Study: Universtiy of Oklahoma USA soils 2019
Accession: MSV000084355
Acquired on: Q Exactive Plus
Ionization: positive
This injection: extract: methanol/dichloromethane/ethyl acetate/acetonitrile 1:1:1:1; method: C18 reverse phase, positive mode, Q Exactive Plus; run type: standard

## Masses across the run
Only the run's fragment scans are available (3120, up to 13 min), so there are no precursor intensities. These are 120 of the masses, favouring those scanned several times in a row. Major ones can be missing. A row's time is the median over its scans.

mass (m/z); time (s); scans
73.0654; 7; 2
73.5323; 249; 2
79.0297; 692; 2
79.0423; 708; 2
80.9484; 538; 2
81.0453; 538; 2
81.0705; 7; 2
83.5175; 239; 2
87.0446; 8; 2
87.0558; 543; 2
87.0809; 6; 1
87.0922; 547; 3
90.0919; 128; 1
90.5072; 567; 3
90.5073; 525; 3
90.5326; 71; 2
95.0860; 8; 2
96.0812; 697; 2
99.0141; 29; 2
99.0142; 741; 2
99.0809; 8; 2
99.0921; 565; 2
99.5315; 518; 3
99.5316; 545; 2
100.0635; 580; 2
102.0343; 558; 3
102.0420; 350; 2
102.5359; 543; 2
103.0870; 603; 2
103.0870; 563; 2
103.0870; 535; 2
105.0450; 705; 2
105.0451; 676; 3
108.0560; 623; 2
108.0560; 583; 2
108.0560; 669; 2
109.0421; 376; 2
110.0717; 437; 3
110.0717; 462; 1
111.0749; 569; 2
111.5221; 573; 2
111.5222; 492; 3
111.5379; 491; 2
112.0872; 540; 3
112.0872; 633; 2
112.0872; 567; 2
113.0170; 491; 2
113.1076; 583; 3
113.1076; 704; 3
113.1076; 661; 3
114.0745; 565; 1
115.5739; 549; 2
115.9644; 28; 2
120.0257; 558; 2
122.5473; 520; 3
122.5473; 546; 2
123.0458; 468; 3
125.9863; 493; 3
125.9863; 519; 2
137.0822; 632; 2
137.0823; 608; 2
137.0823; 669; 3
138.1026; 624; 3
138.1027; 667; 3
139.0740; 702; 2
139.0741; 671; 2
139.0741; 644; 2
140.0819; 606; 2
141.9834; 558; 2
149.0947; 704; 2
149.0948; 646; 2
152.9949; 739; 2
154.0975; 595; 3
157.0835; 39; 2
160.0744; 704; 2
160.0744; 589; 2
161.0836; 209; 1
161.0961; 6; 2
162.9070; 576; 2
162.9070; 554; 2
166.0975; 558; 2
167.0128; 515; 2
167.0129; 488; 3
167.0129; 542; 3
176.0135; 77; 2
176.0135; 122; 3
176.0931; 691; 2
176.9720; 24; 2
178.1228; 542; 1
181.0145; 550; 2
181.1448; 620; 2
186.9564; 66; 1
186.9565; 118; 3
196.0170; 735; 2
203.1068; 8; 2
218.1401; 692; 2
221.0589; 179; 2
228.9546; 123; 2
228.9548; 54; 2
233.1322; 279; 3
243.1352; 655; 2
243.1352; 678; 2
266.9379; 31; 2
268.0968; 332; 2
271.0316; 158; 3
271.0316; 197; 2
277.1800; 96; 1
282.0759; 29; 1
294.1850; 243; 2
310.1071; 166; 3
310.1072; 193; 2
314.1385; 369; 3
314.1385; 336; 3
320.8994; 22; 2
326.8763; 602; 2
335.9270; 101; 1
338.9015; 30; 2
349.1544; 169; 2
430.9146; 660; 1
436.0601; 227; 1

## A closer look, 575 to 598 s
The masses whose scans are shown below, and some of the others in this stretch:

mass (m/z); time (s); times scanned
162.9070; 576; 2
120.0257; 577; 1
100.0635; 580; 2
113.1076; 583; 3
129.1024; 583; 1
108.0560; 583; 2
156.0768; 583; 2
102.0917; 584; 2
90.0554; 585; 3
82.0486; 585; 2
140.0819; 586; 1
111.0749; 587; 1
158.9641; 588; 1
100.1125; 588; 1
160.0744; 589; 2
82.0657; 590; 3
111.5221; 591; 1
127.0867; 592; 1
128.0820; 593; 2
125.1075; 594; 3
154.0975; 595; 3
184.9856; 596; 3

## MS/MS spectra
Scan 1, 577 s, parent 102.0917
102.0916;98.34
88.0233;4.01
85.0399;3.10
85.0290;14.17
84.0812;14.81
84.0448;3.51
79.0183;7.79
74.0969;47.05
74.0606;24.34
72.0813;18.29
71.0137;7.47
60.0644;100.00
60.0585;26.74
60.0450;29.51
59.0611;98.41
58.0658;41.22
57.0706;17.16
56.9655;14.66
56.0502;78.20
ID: Composition C5H12NO+; not identified further. Estimated probability 0.96.
Fragment ions:
- m/z 56.0502 C3H6N+ loss of C2H6O
- m/z 57.0706 C4H9+ loss of CH3NO
- m/z 58.0658 C3H8N+ loss of C2H4O
- m/z 60.0450 C2H6NO+ loss of C3H6
- m/z 72.0813 C4H10N+ loss of CH2O
- m/z 74.0606 C3H8NO+ loss of C2H4
- m/z 74.0969 C4H12N+ loss of CO
- m/z 84.0812 C5H10N+ loss of H2O
- m/z 102.0916 C5H12NO+ precursor

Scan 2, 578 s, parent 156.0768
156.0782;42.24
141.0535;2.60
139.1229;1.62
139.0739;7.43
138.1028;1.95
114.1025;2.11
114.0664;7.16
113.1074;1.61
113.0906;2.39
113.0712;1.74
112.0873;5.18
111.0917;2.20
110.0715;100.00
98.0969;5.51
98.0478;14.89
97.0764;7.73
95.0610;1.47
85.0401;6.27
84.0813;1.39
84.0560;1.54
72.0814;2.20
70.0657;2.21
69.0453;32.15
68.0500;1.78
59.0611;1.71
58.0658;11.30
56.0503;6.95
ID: [M+H]+ of C6H9N3O2, probably histidine, NC(Cc1c[nH]cn1)C(=O)O. Estimated probability 0.76.
Chance of each structure for C6H9N3O2 [M+H]+:
- histidine, NC(Cc1c[nH]cn1)C(=O)O (0.76)
- not listed (0.24)
Fragment ions:
- m/z 56.0503 C3H6N+ loss of C3H4N2O2
- m/z 58.0658 C3H8N+ loss of C3H2N2O2
- m/z 69.0453 C3H5N2+ loss of C3H5NO2
- m/z 85.0401 C3H5N2O+ loss of C3H5NO
- m/z 97.0764 C5H9N2+ loss of CHNO2
- m/z 110.0715 C5H8N3+ histidine immonium
- m/z 112.0873 C5H10N3+ loss of CO2
- m/z 114.0664 C4H8N3O+ loss of C2H2O
- m/z 156.0782 C6H10N3O2+ precursor

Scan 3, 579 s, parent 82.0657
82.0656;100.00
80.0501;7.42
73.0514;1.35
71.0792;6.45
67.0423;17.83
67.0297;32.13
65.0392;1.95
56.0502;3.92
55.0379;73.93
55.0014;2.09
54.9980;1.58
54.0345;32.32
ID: Likely formula C5H7N ([M+H]+, ion C5H8N+).

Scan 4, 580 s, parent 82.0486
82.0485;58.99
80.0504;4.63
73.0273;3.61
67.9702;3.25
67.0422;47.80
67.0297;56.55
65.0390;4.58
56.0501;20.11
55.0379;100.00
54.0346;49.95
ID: Precursor loses HCN to 55.0379. No confident formula. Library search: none.

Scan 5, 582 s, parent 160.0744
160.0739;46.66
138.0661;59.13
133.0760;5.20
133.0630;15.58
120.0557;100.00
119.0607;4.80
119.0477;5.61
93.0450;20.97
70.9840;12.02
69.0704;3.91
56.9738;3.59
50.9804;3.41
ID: Precursor loses HCN to 133.0630. Low-mass fragments fit 120.0557 C6H6N3+, 93.0450 C5H5N2+. No confident formula. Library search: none.

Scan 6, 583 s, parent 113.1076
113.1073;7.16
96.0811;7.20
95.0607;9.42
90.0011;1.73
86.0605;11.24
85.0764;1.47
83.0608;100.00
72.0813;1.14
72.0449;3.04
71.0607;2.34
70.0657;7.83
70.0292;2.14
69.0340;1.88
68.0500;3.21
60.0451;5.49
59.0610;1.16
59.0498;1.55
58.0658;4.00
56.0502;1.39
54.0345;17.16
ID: Likely formula C6H12N2 ([M+H]+, ion C6H13N2+). Estimated probability 0.86.
Fragment ions:
- m/z 54.0345 C3H4N+ loss of C3H9N
- m/z 58.0658 C3H8N+ loss of C3H5N
- m/z 70.0657 C4H8N+ loss of C2H5N
- m/z 83.0608 C4H7N2+ loss of C2H6
- m/z 96.0811 C6H10N+ loss of NH3
- m/z 113.1073 C6H13N2+ precursor

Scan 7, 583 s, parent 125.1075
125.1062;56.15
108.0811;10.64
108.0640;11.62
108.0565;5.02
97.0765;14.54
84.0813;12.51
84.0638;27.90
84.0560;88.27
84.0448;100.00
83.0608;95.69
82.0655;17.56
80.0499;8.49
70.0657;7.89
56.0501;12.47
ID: Composition C7H13N2+; not identified further.

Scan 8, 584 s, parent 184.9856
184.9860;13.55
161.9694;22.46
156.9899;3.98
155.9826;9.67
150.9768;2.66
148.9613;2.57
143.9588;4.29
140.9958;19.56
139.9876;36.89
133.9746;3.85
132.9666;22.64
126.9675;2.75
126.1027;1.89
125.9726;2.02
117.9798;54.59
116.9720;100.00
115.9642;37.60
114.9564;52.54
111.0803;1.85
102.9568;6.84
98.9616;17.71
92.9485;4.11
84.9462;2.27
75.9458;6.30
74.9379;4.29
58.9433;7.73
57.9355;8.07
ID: Reads as inorganic or metal-containing ion. Estimated probability 0.80.

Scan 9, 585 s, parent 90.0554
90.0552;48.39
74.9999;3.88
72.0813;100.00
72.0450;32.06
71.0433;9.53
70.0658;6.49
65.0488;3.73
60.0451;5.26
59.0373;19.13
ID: Likely formula C3H7NO2 ([M+H]+, ion C3H8NO2+).

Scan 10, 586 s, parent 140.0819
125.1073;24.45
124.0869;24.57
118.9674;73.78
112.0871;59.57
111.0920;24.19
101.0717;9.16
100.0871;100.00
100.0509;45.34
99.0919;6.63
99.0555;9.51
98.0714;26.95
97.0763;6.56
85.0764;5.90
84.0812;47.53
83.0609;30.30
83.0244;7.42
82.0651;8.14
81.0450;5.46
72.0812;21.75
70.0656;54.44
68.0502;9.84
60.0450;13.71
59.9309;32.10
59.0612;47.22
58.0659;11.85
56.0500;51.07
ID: Ion formula probably C6H10N3O+. Estimated probability 0.81.
Fragment ions:
- m/z 56.0500 C3H6N+ loss of C3H4N2O
- m/z 58.0659 C3H8N+ loss of C3H2N2O
- m/z 59.0612 C2H7N2+ loss of C4H3NO
- m/z 60.0450 C2H6NO+ loss of C4H4N2
- m/z 68.0502 C4H6N+ loss of C2H4N2O
- m/z 70.0656 C4H8N+ loss of C2H2N2O
- m/z 72.0812 C4H10N+ loss of C2N2O
- m/z 81.0450 C4H5N2+ loss of C2H5NO
- m/z 82.0651 C5H8N+ loss of CH2N2O
- m/z 83.0244 C3H3N2O+ loss of C3H7N
- m/z 83.0609 C4H7N2+ loss of C2H3NO
- m/z 84.0812 C5H10N+ loss of CN2O
- m/z 85.0764 C4H9N2+ loss of C2HNO
- m/z 97.0763 C5H9N2+ loss of HNCO
- m/z 98.0714 C4H8N3+ loss of C2H2O
- m/z 99.0555 C4H7N2O+ loss of C2H3N
- m/z 100.0509 C3H6N3O+ loss of C3H4
- m/z 101.0717 C4H9N2O+ loss of C2HN
- m/z 112.0871 C5H10N3+ loss of CO

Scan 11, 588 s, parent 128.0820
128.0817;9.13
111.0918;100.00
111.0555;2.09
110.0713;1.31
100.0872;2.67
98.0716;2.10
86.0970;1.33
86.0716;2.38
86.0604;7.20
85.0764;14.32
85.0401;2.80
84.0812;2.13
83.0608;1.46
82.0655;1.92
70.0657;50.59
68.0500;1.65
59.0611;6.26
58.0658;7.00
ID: Ion formula probably C5H10N3O+. Much of the strong signal is not assigned to this ion.

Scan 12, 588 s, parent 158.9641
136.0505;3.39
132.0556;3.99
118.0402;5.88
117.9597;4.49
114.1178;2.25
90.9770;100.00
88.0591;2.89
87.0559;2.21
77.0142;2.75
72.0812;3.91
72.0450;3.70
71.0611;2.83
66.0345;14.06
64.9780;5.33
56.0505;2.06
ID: Reads as salt cluster ion. Estimated probability 0.80.

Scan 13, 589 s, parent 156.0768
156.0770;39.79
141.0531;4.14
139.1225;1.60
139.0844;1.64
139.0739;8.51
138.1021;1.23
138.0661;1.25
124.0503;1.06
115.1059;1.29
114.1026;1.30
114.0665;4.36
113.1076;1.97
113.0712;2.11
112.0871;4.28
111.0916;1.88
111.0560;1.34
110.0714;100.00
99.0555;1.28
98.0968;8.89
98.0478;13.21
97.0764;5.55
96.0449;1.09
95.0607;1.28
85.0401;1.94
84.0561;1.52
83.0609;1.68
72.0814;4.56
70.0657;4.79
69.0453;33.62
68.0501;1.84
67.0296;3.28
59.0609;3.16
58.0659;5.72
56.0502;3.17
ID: [M+H]+ of C6H9N3O2, probably histidine, NC(Cc1c[nH]cn1)C(=O)O. Estimated probability 0.76.
Chance of each structure for C6H9N3O2 [M+H]+:
- histidine, NC(Cc1c[nH]cn1)C(=O)O (0.76)
- not listed (0.24)
Fragment ions:
- m/z 58.0659 C3H8N+ loss of C3H2N2O2
- m/z 69.0453 C3H5N2+ loss of C3H5NO2
- m/z 70.0657 C4H8N+ loss of C2H2N2O2
- m/z 72.0814 C4H10N+ loss of C2N2O2
- m/z 97.0764 C5H9N2+ loss of CHNO2
- m/z 110.0714 C5H8N3+ histidine immonium
- m/z 112.0871 C5H10N3+ loss of CO2
- m/z 114.0665 C4H8N3O+ loss of C2H2O
- m/z 156.0770 C6H10N3O2+ precursor

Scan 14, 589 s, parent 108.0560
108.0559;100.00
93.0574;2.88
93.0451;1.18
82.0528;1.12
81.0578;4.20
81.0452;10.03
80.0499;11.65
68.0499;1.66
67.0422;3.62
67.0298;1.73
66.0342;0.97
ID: Likely formula C5H5N3 ([M+H]+, ion C5H6N3+).

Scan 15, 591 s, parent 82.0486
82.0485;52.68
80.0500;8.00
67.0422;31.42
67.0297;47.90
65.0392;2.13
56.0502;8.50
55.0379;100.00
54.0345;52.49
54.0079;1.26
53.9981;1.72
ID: Precursor loses HCN to 55.0379. No confident formula. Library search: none.

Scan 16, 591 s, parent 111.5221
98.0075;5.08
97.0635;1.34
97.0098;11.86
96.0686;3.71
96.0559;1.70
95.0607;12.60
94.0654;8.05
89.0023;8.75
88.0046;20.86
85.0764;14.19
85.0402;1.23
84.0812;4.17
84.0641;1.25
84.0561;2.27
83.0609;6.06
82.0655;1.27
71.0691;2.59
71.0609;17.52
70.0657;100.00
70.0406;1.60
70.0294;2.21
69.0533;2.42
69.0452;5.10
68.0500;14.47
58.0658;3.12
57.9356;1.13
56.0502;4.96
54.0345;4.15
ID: No confident formula. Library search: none.

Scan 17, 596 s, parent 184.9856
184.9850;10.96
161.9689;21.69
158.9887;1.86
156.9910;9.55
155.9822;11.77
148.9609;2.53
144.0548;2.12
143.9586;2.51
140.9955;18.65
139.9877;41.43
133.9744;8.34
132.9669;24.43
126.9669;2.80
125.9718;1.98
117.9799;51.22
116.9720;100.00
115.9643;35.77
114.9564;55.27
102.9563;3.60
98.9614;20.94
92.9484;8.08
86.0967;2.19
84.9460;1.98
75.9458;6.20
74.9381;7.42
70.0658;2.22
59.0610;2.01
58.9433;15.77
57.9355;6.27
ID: Reads as inorganic or metal-containing ion. Estimated probability 0.80.

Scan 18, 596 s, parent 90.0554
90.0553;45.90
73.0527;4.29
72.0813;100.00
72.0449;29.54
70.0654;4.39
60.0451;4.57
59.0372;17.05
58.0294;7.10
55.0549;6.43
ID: Ion formula probably C3H8NO2+.

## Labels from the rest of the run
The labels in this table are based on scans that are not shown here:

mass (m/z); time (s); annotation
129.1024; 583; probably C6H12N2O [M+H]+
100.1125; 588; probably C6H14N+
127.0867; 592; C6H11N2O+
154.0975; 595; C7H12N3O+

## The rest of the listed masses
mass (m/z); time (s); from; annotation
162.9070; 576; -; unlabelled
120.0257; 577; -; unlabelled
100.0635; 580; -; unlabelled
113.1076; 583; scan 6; probably C6H12N2 [M+H]+
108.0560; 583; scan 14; probably C5H5N3 [M+H]+
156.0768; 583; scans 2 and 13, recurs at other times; likely histidine, C6H9N3O2 [M+H]+ (perhaps background, or a peak's tail)
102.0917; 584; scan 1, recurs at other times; C5H12NO+ (perhaps background, or a peak's tail)
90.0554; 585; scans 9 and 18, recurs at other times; probably C3H7NO2 [M+H]+ (perhaps background, or a peak's tail)
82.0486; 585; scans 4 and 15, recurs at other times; unlabelled (perhaps background, or a peak's tail)
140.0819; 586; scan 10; tentatively C6H10N3O+
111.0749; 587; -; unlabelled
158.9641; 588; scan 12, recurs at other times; probably a salt cluster ion (perhaps background, or a peak's tail)
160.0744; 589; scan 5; unlabelled
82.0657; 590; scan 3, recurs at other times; probably C5H7N [M+H]+ (perhaps background, or a peak's tail)
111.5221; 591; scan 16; unlabelled
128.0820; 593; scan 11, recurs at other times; tentatively C5H10N3O+ (the spectrum may be mixed) (perhaps background, or a peak's tail)
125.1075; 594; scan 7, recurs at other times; probably C7H13N2+ (perhaps background, or a peak's tail)
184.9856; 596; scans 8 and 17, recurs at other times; probably an inorganic or metal-containing ion (perhaps background, or a peak's tail)